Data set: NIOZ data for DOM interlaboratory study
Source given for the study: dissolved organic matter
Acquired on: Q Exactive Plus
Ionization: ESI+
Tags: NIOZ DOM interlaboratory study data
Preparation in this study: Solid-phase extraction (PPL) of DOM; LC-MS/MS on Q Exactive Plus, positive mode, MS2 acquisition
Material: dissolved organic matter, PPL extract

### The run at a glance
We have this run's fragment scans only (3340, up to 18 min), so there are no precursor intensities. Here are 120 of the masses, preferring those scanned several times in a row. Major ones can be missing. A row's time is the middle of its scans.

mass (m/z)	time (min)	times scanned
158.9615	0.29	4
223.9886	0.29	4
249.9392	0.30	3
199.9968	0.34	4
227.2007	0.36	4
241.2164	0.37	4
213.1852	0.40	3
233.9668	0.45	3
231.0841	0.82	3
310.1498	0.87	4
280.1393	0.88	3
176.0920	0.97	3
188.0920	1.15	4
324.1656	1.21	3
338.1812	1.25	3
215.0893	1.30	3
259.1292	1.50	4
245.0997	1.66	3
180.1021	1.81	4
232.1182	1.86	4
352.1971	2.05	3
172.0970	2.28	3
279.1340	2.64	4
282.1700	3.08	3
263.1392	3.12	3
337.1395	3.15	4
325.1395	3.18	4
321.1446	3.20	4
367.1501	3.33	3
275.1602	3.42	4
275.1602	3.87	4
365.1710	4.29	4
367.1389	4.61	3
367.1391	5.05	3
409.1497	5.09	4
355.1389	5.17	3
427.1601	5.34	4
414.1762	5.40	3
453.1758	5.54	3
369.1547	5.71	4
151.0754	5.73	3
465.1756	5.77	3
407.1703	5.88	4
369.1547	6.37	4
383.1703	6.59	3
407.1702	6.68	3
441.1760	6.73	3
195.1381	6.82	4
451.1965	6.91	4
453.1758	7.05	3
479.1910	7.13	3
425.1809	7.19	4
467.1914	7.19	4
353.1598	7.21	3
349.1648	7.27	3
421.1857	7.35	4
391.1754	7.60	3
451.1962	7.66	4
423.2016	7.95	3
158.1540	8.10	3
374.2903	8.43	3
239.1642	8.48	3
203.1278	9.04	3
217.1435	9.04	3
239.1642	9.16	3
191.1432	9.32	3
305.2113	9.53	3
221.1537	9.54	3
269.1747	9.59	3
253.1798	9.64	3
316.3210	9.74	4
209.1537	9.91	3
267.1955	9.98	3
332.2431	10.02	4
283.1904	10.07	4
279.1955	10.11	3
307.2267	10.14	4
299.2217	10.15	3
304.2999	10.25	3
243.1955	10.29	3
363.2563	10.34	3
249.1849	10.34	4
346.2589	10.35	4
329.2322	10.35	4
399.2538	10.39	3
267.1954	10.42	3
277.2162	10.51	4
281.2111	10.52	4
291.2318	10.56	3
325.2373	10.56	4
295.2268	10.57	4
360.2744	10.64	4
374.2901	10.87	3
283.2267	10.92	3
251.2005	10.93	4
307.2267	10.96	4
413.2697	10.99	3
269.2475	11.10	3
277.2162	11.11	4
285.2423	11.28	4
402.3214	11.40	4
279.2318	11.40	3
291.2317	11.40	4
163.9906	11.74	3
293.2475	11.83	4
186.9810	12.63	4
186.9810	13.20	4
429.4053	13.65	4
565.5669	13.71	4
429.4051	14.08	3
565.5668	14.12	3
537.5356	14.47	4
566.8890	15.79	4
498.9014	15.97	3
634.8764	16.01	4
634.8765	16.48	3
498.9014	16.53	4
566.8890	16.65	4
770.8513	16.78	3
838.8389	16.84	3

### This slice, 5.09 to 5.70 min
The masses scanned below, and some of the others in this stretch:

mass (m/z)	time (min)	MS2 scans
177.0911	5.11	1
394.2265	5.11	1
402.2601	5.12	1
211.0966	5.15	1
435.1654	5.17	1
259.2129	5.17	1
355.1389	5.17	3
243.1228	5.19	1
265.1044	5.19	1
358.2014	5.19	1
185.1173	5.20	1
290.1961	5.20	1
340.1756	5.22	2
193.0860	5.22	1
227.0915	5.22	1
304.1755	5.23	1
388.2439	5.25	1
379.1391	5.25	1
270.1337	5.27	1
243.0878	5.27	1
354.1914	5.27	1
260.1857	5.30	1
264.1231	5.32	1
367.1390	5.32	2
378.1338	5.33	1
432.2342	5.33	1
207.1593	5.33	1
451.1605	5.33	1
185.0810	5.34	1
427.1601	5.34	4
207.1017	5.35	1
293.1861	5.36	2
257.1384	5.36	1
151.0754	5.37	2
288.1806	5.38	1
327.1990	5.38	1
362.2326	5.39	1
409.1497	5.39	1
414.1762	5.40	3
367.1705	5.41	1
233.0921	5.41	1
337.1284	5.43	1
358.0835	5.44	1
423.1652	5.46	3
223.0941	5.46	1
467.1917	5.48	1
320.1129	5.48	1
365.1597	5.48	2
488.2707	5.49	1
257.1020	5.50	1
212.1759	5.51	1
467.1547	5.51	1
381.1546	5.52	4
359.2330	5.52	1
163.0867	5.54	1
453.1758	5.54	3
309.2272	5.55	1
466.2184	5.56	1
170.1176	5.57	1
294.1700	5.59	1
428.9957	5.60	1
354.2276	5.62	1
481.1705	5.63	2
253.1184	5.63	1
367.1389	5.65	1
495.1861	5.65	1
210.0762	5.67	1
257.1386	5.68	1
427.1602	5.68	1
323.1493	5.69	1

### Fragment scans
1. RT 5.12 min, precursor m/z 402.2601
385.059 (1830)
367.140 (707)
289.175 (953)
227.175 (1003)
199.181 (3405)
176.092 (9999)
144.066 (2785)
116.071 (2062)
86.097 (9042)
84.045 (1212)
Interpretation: Likely formula C19H35N3O6 ([M+H]+, ion C19H36N3O6+). (p = 0.95). Class: Polypeptides.
Fragment ions:
  227.175 C12H23N2O2+
  199.181 C11H23N2O+
  176.092 C7H14NO4+
  144.066 C6H10NO3+
  116.071 C5H10NO2+
  86.097 C5H12N+
  84.045 C4H6NO+

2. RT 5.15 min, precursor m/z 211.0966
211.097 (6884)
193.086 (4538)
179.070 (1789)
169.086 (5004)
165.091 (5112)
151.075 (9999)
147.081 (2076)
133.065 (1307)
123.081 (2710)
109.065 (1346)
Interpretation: Ion formula C11H15O4+; adduct and structure open. (p = 1.00).
Fragment ions:
  211.097 precursor
  193.086 C11H13O3+
  179.070 C10H11O3+
  169.086 C9H13O3+
  165.091 C10H13O2+
  151.075 C9H11O2+
  147.081 C10H11O+
  133.065 C9H9O+
  123.081 C8H11O+
  109.065 C7H9O+

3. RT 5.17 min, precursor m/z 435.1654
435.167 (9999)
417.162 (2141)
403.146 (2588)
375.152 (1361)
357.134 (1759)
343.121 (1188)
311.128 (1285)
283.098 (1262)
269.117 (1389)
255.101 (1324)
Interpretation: Ion formula probably C22H27O9+.

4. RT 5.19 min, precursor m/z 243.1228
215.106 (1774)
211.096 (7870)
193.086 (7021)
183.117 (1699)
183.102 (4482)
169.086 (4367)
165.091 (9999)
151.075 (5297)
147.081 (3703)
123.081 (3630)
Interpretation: Likely formula C12H18O5 ([M+H]+, ion C12H19O5+). (p = 0.94).
Fragment ions:
  211.096 C11H15O4+
  193.086 C11H13O3+
  183.102 C10H15O3+
  169.086 C9H13O3+
  165.091 C10H13O2+
  151.075 C9H11O2+
  147.081 C10H11O+
  123.081 C8H11O+

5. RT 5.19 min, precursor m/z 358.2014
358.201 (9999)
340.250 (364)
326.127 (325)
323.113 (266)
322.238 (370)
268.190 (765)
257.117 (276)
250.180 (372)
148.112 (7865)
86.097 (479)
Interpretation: Ion formula probably C21H28NO4+. (p = 0.67).
Fragment ions:
  358.201 precursor
  148.112 C10H14N+
  86.097 C5H12N+

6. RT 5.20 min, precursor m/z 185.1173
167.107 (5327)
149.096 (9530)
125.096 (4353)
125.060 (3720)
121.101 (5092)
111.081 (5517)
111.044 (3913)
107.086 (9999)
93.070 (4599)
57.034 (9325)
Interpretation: Likely formula C10H16O3 ([M+H]+, ion C10H17O3+). (p = 0.81).
Fragment ions:
  167.107 C10H15O2+
  149.096 C10H13O+
  125.096 C8H13O+
  125.060 C7H9O2+
  121.101 C9H13+
  111.081 C7H11O+
  111.044 C6H7O2+
  107.086 C8H11+
  93.070 C7H9+
  57.034 C3H5O+

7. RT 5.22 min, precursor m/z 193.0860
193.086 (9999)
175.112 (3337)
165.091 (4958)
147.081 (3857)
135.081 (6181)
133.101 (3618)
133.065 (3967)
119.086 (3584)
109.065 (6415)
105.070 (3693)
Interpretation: Ion formula C11H13O3+; adduct and structure open. (p = 1.00).
Fragment ions:
  193.086 precursor
  165.091 C10H13O2+
  147.081 C10H11O+
  135.081 C9H11O+
  133.065 C9H9O+
  119.086 C9H11+
  109.065 C7H9O+
  105.070 C8H9+

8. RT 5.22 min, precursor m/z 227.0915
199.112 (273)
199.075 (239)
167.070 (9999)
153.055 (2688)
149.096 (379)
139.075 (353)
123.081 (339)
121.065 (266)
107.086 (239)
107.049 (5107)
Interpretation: Likely formula C11H14O5 ([M+H]+, ion C11H15O5+). (p = 0.90).
Fragment ions:
  167.070 C9H11O3+
  153.055 C8H9O3+
  107.049 C7H7O+

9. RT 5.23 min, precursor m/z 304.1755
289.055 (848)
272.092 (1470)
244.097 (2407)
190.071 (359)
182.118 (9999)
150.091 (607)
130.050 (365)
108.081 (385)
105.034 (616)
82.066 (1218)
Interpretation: Ion formula probably C14H26NO6+. The call may need more than this one scan. (p = 0.58).
Fragment ions:
  182.118 C10H16NO2+
  150.091 C9H12NO+
  105.034 C7H5O+

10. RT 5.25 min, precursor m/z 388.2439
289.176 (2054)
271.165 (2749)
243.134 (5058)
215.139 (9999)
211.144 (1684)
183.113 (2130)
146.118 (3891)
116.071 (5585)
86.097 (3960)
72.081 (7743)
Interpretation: By mass alone: 146.118 C7H16NO2+, 116.071 C5H10NO2+, 86.097 C5H12N+, 72.081 C4H10N+. Tentative formulas, best first: C18H34N3O6+, score 0.45. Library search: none.

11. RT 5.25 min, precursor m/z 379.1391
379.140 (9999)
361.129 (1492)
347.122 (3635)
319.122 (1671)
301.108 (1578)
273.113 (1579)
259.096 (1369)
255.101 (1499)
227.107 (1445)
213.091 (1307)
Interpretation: Likely formula C19H22O8 ([M+H]+, ion C19H23O8+). (p = 0.70).
Fragment ions:
  379.140 precursor
  361.129 C19H21O7+
  301.108 C17H17O5+
  273.113 C16H17O4+
  255.101 C16H15O3+
  227.107 C15H15O2+
  213.091 C14H13O2+

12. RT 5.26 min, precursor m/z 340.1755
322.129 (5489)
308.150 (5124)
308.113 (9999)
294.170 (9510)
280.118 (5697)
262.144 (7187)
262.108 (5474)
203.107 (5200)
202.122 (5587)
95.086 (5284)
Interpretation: Ion formula C17H26NO6+; adduct and structure open. (p = 0.94).
Fragment ions:
  308.150 C16H22NO5+
  294.170 C16H24NO4+
  262.144 C15H20NO3+
  262.108 C14H16NO4+
  203.107 C13H15O2+
  202.122 C13H16NO+
  95.086 C7H11+

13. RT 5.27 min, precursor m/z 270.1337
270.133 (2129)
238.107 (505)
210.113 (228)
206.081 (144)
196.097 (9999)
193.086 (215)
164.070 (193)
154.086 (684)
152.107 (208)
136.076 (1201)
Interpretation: Ion formula C13H20NO5+; adduct and structure open. (p = 1.00).
Fragment ions:
  270.133 precursor
  238.107 C12H16NO4+
  196.097 C10H14NO3+
  154.086 C8H12NO2+
  136.076 C8H10NO+

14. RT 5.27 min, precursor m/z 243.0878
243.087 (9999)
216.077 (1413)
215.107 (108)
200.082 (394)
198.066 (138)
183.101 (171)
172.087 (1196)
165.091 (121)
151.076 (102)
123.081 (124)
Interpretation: [M+H]+ of C12H10N4O2; probably lumichrome, Cc1cc2nc3[nH]c(=O)[nH]c(=O)c3nc2cc1C or a near isomer. (p = 0.86).
Fragment ions:
  243.087 precursor
  216.077 C11H10N3O2+
  200.082 C11H10N3O+
  198.066 C11H8N3O+
  172.087 C10H10N3+

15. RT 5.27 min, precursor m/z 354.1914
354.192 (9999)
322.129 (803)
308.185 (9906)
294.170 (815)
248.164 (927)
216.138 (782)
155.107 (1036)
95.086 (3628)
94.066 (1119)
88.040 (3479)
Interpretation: Likely formula C18H27NO6 ([M+H]+, ion C18H28NO6+).

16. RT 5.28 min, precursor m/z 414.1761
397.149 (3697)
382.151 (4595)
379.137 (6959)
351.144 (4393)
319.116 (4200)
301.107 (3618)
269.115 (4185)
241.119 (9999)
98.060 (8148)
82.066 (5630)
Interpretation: Ion formula probably C19H28NO9+. (p = 0.60).
Fragment ions:
  382.151 C18H24NO8+
  351.144 C18H23O7+
  301.107 C17H17O5+

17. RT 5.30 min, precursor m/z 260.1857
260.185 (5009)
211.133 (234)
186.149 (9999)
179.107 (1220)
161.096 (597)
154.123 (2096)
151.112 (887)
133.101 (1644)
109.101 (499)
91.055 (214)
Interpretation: Ion formula C13H26NO4+; adduct and structure open. (p = 0.99).
Fragment ions:
  260.185 precursor
  186.149 C10H20NO2+
  179.107 C11H15O2+
  161.096 C11H13O+
  154.123 C9H16NO+
  151.112 C10H15O+
  133.101 C10H13+
  109.101 C8H13+

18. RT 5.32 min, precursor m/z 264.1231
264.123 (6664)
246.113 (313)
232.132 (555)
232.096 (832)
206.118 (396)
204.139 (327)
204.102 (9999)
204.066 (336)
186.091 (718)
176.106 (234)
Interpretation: Ion formula C14H18NO4+; adduct and structure open. (p = 1.00).
Fragment ions:
  264.123 precursor
  204.102 C12H14NO2+
  186.091 C12H12NO+

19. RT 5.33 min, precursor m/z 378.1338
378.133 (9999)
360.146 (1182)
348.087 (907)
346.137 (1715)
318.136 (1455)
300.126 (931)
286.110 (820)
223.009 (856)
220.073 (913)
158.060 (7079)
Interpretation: By mass alone: 158.060 C10H8NO+. Formula: undetermined. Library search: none.

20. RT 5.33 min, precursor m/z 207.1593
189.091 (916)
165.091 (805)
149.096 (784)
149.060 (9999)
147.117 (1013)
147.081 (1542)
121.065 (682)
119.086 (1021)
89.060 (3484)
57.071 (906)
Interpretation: Ion formula probably C10H23O4+. The call may need more than this one scan. Some main peaks are unassigned, so the spectrum may be mixed.

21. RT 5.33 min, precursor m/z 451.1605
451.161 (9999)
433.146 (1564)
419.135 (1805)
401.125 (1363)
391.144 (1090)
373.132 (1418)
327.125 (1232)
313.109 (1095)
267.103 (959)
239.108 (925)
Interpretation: Ion formula probably C22H27O10+. (p = 0.84).
Fragment ions:
  451.161 precursor
  419.135 C21H23O9+
  401.125 C21H21O8+
  267.103 C17H15O3+
  239.108 C16H15O2+

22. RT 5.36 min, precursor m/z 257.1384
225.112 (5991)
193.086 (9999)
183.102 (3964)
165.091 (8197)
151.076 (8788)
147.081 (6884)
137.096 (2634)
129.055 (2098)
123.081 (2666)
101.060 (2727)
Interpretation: Likely formula C13H20O5 ([M+H]+, ion C13H21O5+). (p = 0.85).
Fragment ions:
  225.112 C12H17O4+
  193.086 C11H13O3+
  183.102 C10H15O3+
  165.091 C10H13O2+
  151.076 C9H11O2+
  147.081 C10H11O+
  137.096 C9H13O+
  129.055 C6H9O3+
  123.081 C8H11O+
  101.060 C5H9O2+

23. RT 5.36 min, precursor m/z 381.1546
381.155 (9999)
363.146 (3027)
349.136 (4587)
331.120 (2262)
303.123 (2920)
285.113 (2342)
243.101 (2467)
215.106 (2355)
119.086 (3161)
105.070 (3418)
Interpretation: Likely formula C19H24O8 ([M+H]+, ion C19H25O8+). (p = 0.84).
Fragment ions:
  381.155 precursor
  363.146 C19H23O7+
  303.123 C17H19O5+
  285.113 C17H17O4+
  119.086 C9H11+
  105.070 C8H9+

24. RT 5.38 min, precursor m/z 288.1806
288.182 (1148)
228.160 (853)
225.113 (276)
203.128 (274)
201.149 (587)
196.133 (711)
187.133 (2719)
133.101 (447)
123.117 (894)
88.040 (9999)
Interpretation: Likely formula C14H25NO5 ([M+H]+, ion C14H26NO5+). (p = 0.87).
Fragment ions:
  288.182 precursor
  228.160 C12H22NO3+
  201.149 C11H21O3+
  196.133 C11H18NO2+
  187.133 C10H19O3+
  133.101 C10H13+
  123.117 C9H15+
  88.040 C3H6NO2+

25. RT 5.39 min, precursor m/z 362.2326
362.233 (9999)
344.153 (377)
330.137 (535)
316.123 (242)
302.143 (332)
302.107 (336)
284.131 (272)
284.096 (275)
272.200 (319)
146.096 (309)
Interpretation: Ion formula probably C21H32NO4+.

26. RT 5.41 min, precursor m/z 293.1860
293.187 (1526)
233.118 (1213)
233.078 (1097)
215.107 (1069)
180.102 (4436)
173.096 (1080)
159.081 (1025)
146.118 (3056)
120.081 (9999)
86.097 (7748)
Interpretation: Tentatively COC(=O)C(CC(C)C)NC(=O)C(N)Cc1ccccc1 or a related isomer (C16H24N2O3, [M+H]+). (p = 0.51).
Fragment ions:
  293.187 precursor
  233.118 C14H17O3+
  215.107 C14H15O2+
  180.102 C10H14NO2+
  173.096 C12H13O+
  159.081 C11H11O+
  146.118 C7H16NO2+
  120.081 C8H10N+
  86.097 C5H12N+
Chance of each structure for C16H24N2O3 [M+H]+:
  COC(=O)C(CC(C)C)NC(=O)C(N)Cc1ccccc1 (0.36)
  something else (0.64)

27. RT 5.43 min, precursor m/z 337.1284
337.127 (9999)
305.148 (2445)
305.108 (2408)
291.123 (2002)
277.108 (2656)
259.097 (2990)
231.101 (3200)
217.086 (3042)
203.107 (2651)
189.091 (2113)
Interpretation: Ion formula C17H21O7+; adduct and structure open. (p = 0.99).
Fragment ions:
  337.127 precursor
  291.123 C16H19O5+
  277.108 C15H17O5+
  259.097 C15H15O4+
  217.086 C13H13O3+
  203.107 C13H15O2+
  189.091 C12H13O2+

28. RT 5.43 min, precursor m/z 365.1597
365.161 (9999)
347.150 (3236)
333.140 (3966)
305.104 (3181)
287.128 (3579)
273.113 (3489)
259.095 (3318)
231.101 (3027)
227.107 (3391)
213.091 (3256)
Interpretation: Likely formula C19H24O7 ([M+H]+, ion C19H25O7+). (p = 0.95).
Fragment ions:
  365.161 precursor
  347.150 C19H23O6+
  287.128 C17H19O4+
  273.113 C16H17O4+
  227.107 C15H15O2+
  213.091 C14H13O2+

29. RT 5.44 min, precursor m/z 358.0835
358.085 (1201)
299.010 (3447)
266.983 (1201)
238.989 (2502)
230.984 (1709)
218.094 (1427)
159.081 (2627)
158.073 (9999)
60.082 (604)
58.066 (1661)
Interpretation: Probably not a sample metabolite as such: calcium adduct ion, CaC10H24NO8S+. (p = 0.54)

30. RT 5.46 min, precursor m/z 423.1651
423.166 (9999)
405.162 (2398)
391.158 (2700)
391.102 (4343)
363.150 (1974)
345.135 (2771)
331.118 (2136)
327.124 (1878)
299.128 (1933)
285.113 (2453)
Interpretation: Likely formula C21H26O9 ([M+H]+, ion C21H27O9+). (p = 0.88).
Fragment ions:
  423.166 precursor
  345.135 C19H21O6+
  331.118 C18H19O6+
  327.124 C19H19O5+
  299.128 C18H19O4+
  285.113 C17H17O4+

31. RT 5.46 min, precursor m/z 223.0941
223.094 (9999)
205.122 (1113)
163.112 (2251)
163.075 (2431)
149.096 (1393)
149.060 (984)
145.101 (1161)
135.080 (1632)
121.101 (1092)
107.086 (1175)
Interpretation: Likely formula C10H16O4 ([M+Na]+, ion C10H16NaO4+). (p = 0.86).
Fragment ions:
  223.094 precursor
  163.075 C10H11O2+
  149.096 C10H13O+
  149.060 C9H9O2+
  135.080 C9H11O+
  121.101 C9H13+
  107.086 C8H11+
Chance of each structure for C10H16O4 [M+Na]+:
  Camphoric acid, CC1(C(=O)O)CCC(C(=O)O)C1(C)C (0.09)
  something else (0.91)

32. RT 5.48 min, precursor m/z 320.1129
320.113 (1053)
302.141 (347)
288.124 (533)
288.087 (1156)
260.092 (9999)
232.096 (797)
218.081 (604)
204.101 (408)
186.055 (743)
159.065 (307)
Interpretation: Likely formula C16H17NO6 ([M+H]+, ion C16H18NO6+). (p = 0.87).
Fragment ions:
  320.113 precursor
  288.087 C15H14NO5+
  260.092 C14H14NO4+
  218.081 C12H12NO3+
  186.055 C11H8NO2+

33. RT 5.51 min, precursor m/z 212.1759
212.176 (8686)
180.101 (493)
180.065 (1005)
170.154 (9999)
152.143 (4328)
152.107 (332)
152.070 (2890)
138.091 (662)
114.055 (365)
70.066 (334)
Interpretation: Likely formula C11H21N3O ([M+H]+, ion C11H22N3O+). (p = 0.78).
Fragment ions:
  212.176 precursor
  170.154 C10H20NO+
  152.143 C10H18N+
  138.091 C8H12NO+

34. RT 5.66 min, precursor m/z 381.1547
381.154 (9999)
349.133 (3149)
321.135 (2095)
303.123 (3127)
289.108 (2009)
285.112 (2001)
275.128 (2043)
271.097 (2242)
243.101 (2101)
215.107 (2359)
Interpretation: Likely formula C19H24O8 ([M+H]+, ion C19H25O8+). (p = 0.93).
Fragment ions:
  381.154 precursor
  321.135 C17H21O6+
  303.123 C17H19O5+
  289.108 C16H17O5+
  275.128 C16H19O4+
  271.097 C16H15O4+
  215.107 C14H15O2+

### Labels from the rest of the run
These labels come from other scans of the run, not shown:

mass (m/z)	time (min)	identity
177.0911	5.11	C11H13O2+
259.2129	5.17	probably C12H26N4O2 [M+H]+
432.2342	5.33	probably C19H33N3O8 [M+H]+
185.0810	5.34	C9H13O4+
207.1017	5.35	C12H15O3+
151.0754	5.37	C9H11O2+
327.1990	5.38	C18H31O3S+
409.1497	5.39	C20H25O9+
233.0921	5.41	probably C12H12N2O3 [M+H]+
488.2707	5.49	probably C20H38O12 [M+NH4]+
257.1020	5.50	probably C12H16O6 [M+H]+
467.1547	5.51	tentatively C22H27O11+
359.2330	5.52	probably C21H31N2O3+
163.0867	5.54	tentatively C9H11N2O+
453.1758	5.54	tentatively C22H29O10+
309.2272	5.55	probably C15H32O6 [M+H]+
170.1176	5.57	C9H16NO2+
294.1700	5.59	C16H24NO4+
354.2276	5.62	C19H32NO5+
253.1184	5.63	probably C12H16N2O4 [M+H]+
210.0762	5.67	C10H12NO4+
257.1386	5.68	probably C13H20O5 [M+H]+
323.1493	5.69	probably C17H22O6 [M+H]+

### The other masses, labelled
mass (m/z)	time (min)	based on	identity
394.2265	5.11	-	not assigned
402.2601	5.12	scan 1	probably C19H35N3O6 [M+H]+
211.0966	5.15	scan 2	C11H15O4+
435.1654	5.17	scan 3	tentatively C22H27O9+
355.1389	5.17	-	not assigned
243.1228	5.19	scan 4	probably C12H18O5 [M+H]+
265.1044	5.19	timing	probably [M+Na]+ of the molecule that gives 243.1228 (C12H18O5)
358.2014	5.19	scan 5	tentatively C21H28NO4+
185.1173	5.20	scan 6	probably C10H16O3 [M+H]+
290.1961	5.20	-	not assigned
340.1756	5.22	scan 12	C17H26NO6+
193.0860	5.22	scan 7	C11H13O3+
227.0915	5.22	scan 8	probably C11H14O5 [M+H]+
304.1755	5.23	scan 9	tentatively C14H26NO6+
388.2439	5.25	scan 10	not assigned
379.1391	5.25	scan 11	probably C19H22O8 [M+H]+
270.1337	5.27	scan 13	C13H20NO5+
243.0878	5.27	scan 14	likely lumichrome or an isomer, C12H10N4O2 [M+H]+
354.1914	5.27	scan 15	probably C18H27NO6 [M+H]+
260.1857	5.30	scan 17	C13H26NO4+
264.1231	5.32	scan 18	C14H18NO4+
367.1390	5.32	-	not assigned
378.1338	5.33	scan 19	not assigned
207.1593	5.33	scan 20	tentatively C10H23O4+ (the spectrum may be mixed)
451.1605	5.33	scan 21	tentatively C22H27O10+
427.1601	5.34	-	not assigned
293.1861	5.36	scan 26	tentatively COC(=O)C(CC(C)C)NC(=O)C(N)Cc1ccccc1 or an isomer, C16H24N2O3 [M+H]+
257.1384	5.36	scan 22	probably C13H20O5 [M+H]+
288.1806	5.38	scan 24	probably C14H25NO5 [M+H]+
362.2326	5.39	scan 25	tentatively C21H32NO4+
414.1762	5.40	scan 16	tentatively C19H28NO9+
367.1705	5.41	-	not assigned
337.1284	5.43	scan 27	C17H21O7+
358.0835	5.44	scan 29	probably a calcium adduct ion
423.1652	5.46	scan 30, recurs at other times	probably C21H26O9 [M+H]+ (perhaps background, or a peak's tail)
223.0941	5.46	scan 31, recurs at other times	probably C10H16O4 [M+Na]+ (perhaps background, or a peak's tail)
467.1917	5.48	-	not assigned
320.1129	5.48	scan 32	probably C16H17NO6 [M+H]+
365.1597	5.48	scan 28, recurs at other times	probably C19H24O7 [M+H]+ (perhaps background, or a peak's tail)
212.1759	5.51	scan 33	probably C11H21N3O [M+H]+
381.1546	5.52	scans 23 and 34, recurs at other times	probably C19H24O8 [M+H]+ (perhaps background, or a peak's tail)
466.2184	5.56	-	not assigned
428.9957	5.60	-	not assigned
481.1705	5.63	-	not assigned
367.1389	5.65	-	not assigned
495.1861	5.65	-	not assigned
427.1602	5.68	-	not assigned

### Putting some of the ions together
- At 5.19 min, 2 masses probably come from one molecule, C12H18O5: 243.1228 [M+H]+ and 265.1044 [M+Na]+.